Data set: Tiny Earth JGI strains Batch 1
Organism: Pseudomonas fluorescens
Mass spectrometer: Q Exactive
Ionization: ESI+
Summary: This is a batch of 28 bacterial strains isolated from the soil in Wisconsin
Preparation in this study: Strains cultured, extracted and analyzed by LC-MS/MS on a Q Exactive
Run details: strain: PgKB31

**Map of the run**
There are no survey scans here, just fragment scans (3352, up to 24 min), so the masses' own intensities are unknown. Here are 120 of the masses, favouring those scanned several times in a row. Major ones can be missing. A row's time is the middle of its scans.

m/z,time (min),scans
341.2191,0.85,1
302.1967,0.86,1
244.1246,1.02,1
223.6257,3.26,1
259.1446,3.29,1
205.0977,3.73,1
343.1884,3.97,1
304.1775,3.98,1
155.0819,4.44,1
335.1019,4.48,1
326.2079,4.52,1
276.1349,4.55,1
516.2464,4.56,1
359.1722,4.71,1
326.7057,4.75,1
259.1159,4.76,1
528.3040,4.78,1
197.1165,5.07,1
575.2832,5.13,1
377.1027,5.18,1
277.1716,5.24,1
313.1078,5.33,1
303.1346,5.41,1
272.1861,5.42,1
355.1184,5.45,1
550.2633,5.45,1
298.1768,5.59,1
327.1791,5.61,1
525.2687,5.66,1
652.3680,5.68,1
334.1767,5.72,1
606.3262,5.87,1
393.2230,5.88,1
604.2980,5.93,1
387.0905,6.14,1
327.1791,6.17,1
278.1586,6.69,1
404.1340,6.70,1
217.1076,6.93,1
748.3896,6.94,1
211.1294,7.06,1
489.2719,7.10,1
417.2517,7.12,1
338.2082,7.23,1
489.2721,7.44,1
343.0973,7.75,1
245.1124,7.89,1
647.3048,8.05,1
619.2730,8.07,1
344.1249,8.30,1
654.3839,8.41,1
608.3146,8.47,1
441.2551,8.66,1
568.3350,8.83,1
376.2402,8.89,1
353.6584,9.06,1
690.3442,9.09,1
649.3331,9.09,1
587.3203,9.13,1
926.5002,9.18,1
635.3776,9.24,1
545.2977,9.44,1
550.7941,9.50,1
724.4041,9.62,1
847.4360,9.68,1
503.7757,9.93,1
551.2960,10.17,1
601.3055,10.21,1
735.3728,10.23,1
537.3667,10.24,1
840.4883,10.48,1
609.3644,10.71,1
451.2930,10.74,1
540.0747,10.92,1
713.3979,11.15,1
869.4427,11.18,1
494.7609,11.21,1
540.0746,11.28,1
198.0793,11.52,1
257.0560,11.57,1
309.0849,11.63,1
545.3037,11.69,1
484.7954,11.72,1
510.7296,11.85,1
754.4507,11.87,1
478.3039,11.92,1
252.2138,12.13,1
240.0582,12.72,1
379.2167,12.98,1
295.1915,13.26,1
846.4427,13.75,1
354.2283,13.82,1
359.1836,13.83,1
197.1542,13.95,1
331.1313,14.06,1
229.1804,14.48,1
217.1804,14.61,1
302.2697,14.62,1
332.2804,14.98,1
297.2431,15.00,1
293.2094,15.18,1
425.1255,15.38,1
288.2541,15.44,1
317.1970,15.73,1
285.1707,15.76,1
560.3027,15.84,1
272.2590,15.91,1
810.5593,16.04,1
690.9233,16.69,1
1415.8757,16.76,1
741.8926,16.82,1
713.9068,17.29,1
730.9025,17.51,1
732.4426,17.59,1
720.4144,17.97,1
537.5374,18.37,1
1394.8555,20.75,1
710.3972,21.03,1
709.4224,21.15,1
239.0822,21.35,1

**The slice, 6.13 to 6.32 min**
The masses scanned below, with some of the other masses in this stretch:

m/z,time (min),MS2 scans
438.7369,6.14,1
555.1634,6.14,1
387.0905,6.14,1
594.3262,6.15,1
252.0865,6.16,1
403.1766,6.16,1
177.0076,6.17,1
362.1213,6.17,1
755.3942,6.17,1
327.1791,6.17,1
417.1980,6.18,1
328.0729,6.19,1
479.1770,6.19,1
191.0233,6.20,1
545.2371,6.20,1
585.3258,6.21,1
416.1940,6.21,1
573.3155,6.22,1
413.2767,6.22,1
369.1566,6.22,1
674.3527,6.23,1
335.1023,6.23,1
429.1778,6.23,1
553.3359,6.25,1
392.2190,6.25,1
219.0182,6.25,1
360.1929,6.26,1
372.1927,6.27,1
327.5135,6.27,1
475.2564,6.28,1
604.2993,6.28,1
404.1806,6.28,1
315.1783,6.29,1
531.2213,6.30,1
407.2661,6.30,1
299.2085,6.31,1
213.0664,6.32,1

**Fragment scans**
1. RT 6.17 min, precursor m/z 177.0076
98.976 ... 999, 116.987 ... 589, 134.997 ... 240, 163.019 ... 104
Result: Probably not a sample metabolite as such: calcium adduct ion, CaC4H9O5+. Confidence 0.91.

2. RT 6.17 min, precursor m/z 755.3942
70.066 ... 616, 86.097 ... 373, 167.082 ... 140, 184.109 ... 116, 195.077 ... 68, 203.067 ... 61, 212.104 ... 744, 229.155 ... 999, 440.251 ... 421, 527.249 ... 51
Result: C33H55N8O12+; most likely C33H54N8O12 as [M+H]+. No structure assigned. Confidence 0.85.

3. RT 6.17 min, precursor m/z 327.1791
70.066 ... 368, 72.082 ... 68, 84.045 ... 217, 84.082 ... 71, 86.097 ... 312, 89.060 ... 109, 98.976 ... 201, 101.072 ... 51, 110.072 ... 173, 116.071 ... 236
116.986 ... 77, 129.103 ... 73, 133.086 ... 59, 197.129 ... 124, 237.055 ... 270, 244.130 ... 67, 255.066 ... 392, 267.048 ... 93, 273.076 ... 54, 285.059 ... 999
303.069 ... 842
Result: Low-mass fragments fit 116.071 C5H10NO2+, 110.072 C5H8N3+, 89.060 C4H9O2+, 86.097 C5H12N+, 84.045 C4H6NO+. Possible markers: 110.072 (histidine immonium), 86.097 (leucine or isoleucine immonium), 84.045 (glutamate or glutamine fragment).

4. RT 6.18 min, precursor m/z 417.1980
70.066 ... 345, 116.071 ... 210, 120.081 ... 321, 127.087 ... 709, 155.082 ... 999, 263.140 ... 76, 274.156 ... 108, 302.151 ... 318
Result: Tentatively NC(=O)CC(N)C(=O)N1CCCC1C(=O)NC(Cc1c[nH]c2ccccc12)C(=O)O or a related isomer (C20H25N5O5, [M+H]+). What was isolated is the M+1 isotope of that ion. Confidence 0.52.

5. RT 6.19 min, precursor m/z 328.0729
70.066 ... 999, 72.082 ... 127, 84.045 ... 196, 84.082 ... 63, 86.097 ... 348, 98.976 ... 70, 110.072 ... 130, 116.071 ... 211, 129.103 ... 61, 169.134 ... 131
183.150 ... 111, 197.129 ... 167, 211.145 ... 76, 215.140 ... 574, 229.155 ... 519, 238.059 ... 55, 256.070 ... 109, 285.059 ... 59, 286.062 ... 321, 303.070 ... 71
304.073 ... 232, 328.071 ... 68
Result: Precursor loses C2H2O to 286.062. Low-mass fragments fit 116.071 C5H10NO2+, 110.072 C5H8N3+, 86.097 C5H12N+, 84.082 C5H10N+. Possible markers: 86.097 (leucine or isoleucine immonium).

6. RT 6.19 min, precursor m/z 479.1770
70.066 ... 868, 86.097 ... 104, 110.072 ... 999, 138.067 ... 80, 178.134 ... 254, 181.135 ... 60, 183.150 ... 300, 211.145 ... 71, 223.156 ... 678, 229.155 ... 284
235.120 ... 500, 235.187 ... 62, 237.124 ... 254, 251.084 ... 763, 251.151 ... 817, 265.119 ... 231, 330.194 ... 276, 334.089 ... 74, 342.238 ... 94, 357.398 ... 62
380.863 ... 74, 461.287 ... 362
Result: Ion formula probably C20H32N4NaO4S2+. Another ion of the same compound would help confirm this. Confidence 0.63.

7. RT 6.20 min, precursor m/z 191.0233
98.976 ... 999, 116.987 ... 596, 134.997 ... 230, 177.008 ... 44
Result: Probably not a sample metabolite as such: calcium adduct ion, CaC5H11O5+. Confidence 0.88.

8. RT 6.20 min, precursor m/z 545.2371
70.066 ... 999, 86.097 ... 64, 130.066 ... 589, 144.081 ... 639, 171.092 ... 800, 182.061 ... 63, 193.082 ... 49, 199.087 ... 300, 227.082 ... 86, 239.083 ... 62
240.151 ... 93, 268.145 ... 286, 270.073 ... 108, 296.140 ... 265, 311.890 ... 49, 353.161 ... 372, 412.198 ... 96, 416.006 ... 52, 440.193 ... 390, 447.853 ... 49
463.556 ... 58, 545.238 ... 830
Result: Ion formula probably C25H33N6O8+. Confidence 0.60.

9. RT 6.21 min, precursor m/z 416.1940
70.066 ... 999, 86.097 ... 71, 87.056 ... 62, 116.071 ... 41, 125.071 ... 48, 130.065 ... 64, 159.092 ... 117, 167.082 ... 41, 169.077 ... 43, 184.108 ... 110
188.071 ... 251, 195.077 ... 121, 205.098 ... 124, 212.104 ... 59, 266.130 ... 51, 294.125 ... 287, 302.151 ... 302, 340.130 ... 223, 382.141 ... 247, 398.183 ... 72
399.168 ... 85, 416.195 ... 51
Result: Likely NC(=O)CC(N)C(=O)N1CCCC1C(=O)NC(Cc1c[nH]c2ccccc12)C(=O)O or a close isomer (C20H25N5O5, [M+H]+). Confidence 0.70.

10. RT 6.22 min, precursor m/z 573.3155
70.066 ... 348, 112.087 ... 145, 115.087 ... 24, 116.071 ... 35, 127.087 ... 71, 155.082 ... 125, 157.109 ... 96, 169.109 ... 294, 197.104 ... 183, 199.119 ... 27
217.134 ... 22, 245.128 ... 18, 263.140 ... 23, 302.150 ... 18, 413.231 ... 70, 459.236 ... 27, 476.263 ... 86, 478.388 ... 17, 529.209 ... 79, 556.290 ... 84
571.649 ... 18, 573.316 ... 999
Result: Tentatively NC(N)=NCCCC(N)C(=O)NCC(=O)N1CCCC1C(=O)NC(Cc1ccccc1)C(=O)N1CCCC1C(=O)O or a related isomer (C27H40N8O6, [M+H]+). Confidence 0.52. Class: Polypeptides.
Structure candidates for C27H40N8O6 [M+H]+, most likely first:
  NC(N)=NCCCC(N)C(=O)NCC(=O)N1CCCC1C(=O)NC(Cc1ccccc1)C(=O)N1CCCC1C(=O)O, p=12%
  none of these, p=88%

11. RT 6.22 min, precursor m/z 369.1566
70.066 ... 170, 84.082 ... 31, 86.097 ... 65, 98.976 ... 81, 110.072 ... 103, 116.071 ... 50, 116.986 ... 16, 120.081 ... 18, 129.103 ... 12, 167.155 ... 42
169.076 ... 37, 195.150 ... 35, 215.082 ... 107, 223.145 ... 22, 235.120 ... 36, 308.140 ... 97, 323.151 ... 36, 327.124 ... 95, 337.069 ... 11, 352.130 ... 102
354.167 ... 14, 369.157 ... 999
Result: Fragments: 215.082 C12H11N2O2+, 110.072 C5H8N3+, 70.066 C4H8N+. Composition C19H21N4O4+; not identified further. Confidence 0.95.

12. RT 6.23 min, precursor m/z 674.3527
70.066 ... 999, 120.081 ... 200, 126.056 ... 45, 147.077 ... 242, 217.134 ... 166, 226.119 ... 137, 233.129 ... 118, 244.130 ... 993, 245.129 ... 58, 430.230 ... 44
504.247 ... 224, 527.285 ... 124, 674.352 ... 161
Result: Tentatively CC(C)C(NC(=O)C(CO)NC(=O)C(CCC(N)=O)NC(=O)C1CCCN1C(=O)C1CCCN1C(=O)C(N)Cc1ccccc1)C(=O)O or a related isomer (C32H47N7O9, [M+H]+). Confidence 0.52. Class: Polypeptides.
Structure candidates for C32H47N7O9 [M+H]+, most likely first:
  CC(C)C(NC(=O)C(CO)NC(=O)C(CCC(N)=O)NC(=O)C1CCCN1C(=O)C1CCCN1C(=O)C(N)Cc1ccccc1)C(=O)O, p=19%
  CC(N)C(=O)NC(C(=O)N1CCCC1C(=O)NC(Cc1ccc(O)cc1)C(=O)N1CCCC1C(=O)NC(CCC(N)=O)C(=O)O)C(C)C, p=5%
  CC(C)C(NC(=O)C1CCCN1C(=O)C(N)Cc1ccccc1)C(=O)NC(CO)C(=O)N1CCCC1C(=O)NC(CCC(N)=O)C(=O)O (in silico), p=4%
  none of these, p=72%

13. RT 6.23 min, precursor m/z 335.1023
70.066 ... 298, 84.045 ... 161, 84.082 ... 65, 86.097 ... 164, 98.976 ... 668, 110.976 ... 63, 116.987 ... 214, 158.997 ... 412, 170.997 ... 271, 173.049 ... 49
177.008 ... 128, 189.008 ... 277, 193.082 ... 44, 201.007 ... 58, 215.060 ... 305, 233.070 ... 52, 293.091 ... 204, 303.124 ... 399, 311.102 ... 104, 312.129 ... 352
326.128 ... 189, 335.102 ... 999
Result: Probably not a sample metabolite as such: calcium adduct ion, CaC12H23O8+. Confidence 0.57.

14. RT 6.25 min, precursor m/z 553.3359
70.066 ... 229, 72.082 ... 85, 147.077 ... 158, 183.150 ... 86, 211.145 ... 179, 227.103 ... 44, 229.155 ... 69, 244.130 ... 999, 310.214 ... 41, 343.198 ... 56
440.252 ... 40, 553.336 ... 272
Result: Fragments: 244.130 C10H18N3O4+, 70.066 C4H8N+. Tentatively CC(C)CC(N)C(=O)N1CCCC1C(=O)NC(C(=O)N1CCCC1C(=O)NC(CCC(N)=O)C(=O)O)C(C)C or a related isomer (C26H44N6O7, [M+H]+). Confidence 0.52.
Structure candidates for C26H44N6O7 [M+H]+, most likely first:
  CC(C)CC(N)C(=O)N1CCCC1C(=O)NC(C(=O)N1CCCC1C(=O)NC(CCC(N)=O)C(=O)O)C(C)C, p=33%
  none of these, p=67%

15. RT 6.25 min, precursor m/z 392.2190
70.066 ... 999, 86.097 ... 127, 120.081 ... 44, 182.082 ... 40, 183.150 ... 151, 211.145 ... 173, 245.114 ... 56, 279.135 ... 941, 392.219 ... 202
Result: Fragment formulas: 279.135 C14H19N2O4+, 211.145 C11H19N2O2+, 183.150 C10H19N2O+, 70.066 C4H8N+. Tentatively Ile-Pro-Tyr, CCC(C)C(N)C(=O)N1CCCC1C(=O)NC(Cc1ccc(O)cc1)C(=O)O or a related isomer (C20H29N3O5, [M+H]+). Confidence 0.53. Class: Carboxylic acids and derivatives.
Structure candidates for C20H29N3O5 [M+H]+, most likely first:
  Ile-Pro-Tyr, CCC(C)C(N)C(=O)N1CCCC1C(=O)NC(Cc1ccc(O)cc1)C(=O)O, p=29%
  Leu-Pro-Tyr, CC(C)CC(N)C(=O)N1CCCC1C(=O)NC(Cc1ccc(O)cc1)C(=O)O, p=15%
  none of these, p=56%

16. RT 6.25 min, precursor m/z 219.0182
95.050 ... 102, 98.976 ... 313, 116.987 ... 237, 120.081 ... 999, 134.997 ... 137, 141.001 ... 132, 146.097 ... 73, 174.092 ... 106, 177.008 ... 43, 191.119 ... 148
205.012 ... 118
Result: No confident match or formula.

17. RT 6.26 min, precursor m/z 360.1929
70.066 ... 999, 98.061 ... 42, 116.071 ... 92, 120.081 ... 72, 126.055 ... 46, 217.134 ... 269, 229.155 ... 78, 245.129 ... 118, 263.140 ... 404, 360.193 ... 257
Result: Tentatively Pro-Pro-Phe, O=C(O)C(Cc1ccccc1)NC(=O)C1CCCN1C(=O)C1CCCN1 or a related isomer (C19H25N3O4, [M+H]+). Confidence 0.52. Class: Polypeptides.
Structure candidates for C19H25N3O4 [M+H]+, most likely first:
  Pro-Pro-Phe, O=C(O)C(Cc1ccccc1)NC(=O)C1CCCN1C(=O)C1CCCN1, p=35%
  Pro-Phe-Pro, O=C(NC(Cc1ccccc1)C(=O)N1CCCC1C(=O)O)C1CCCN1, p=4%
  none of these, p=61%

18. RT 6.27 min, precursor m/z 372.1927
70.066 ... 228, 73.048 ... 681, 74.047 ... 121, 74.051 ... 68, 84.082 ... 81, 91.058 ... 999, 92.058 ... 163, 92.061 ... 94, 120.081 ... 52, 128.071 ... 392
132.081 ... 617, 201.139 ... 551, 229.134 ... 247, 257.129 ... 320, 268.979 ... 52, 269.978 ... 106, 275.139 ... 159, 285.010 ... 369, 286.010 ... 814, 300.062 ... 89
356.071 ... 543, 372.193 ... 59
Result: C20H26N3O4+; most likely C20H25N3O4 as [M+H]+. No structure assigned. Much of the strong signal is not assigned to this ion.

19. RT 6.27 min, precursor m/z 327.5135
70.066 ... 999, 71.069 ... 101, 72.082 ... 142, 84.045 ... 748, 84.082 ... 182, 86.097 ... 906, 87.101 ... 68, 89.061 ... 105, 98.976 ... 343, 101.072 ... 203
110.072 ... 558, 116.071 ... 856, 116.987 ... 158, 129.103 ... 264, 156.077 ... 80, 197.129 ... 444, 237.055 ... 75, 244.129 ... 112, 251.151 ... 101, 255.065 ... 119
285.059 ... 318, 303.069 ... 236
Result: Low-mass fragments fit 116.071 C5H10NO2+, 110.072 C5H8N3+, 101.072 C4H9N2O+, 86.097 C5H12N+, 84.045 C4H6NO+. Possible markers: 110.072 (histidine immonium), 86.097 (leucine or isoleucine immonium), 84.045 (glutamate or glutamine fragment).

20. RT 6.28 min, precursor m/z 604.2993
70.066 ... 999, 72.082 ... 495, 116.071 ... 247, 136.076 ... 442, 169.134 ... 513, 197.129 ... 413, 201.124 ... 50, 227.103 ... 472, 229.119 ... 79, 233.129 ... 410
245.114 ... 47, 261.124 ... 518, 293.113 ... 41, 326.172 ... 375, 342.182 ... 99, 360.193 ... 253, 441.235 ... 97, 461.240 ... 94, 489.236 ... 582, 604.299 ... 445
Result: Likely beta-casochemotide-1, CC(C)C(NC(=O)C1CCCN1C(=O)C(N)Cc1ccc(O)cc1)C(=O)NC(CCC(=O)O)C(=O)N1CCCC1C(=O)O or a close isomer (C29H41N5O9, [M+H]+). Confidence 0.77. Class: Polypeptides.

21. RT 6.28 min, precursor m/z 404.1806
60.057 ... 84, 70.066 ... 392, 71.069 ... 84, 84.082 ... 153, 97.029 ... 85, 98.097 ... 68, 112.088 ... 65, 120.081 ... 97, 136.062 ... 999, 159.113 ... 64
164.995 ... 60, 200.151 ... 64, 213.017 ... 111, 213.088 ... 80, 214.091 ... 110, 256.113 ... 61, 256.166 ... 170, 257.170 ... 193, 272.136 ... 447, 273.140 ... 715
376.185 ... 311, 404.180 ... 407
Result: Precursor loses CO to 376.185. Low-mass fragments fit 136.062 C5H6N5+, 120.081 C8H10N+, 98.097 C6H12N+, 97.029 C5H5O2+, 84.082 C5H10N+. Possible markers: 136.062 (protonated adenine), 84.082 (lysine or pipecolate immonium).

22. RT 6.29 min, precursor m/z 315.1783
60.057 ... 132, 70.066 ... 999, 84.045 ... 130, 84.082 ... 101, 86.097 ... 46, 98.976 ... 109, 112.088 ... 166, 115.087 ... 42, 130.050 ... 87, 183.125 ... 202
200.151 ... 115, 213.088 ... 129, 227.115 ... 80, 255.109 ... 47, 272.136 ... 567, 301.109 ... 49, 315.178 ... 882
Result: C12H23N6O4+; most likely C12H22N6O4 as [M+H]+. No structure assigned. Confidence 0.81.

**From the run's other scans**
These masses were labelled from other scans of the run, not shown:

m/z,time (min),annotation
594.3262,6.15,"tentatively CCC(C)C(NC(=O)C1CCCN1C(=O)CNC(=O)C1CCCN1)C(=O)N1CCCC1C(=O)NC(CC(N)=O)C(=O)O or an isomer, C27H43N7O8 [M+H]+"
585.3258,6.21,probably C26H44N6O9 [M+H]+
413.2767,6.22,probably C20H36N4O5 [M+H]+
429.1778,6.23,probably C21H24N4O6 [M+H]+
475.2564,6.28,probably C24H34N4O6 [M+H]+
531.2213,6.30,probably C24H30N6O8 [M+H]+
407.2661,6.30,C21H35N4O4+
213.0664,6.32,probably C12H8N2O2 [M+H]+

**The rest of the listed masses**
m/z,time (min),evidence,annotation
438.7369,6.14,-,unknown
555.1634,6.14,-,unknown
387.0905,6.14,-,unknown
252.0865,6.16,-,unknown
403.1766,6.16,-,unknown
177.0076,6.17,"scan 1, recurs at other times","probably a calcium adduct ion (perhaps background, or a peak's tail)"
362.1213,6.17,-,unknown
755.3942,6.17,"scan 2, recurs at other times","probably C33H54N8O12 [M+H]+ (perhaps background, or a peak's tail)"
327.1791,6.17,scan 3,unknown
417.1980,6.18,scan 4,perhaps an isotope peak of C20H26N5O5+
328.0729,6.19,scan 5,unknown
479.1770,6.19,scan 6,tentatively C20H32N4NaO4S2+
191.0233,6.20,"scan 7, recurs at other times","probably a calcium adduct ion (perhaps background, or a peak's tail)"
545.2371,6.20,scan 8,tentatively C25H33N6O8+
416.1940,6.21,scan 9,"likely NC(=O)CC(N)C(=O)N1CCCC1C(=O)NC(Cc1c[nH]c2ccccc12)C(=O)O or an isomer, C20H25N5O5 [M+H]+"
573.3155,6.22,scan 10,"tentatively NC(N)=NCCCC(N)C(=O)NCC(=O)N1CCCC1C(=O)NC(Cc1ccccc1)C(=O)N1CCCC1C(=O)O or an isomer, C27H40N8O6 [M+H]+"
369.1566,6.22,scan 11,C19H21N4O4+
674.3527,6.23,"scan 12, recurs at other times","tentatively CC(C)C(NC(=O)C(CO)NC(=O)C(CCC(N)=O)NC(=O)C1CCCN1C(=O)C1CCCN1C(=O)C(N)Cc1ccccc1)C(=O)O or an isomer, C32H47N7O9 [M+H]+ (perhaps background, or a peak's tail)"
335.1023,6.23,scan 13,probably a calcium adduct ion
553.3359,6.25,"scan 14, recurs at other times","tentatively CC(C)CC(N)C(=O)N1CCCC1C(=O)NC(C(=O)N1CCCC1C(=O)NC(CCC(N)=O)C(=O)O)C(C)C or an isomer, C26H44N6O7 [M+H]+ (perhaps background, or a peak's tail)"
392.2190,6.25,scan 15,"tentatively Ile-Pro-Tyr or an isomer, C20H29N3O5 [M+H]+"
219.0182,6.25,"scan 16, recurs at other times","unknown (perhaps background, or a peak's tail)"
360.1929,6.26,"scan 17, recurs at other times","tentatively Pro-Pro-Phe or an isomer, C19H25N3O4 [M+H]+ (perhaps background, or a peak's tail)"
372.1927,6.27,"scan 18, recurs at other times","probably C20H25N3O4 [M+H]+ (the spectrum may be mixed) (perhaps background, or a peak's tail)"
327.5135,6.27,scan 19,unknown
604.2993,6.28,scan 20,"likely beta-casochemotide-1 or an isomer, C29H41N5O9 [M+H]+"
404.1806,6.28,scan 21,unknown
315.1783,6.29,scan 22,probably C12H22N6O4 [M+H]+
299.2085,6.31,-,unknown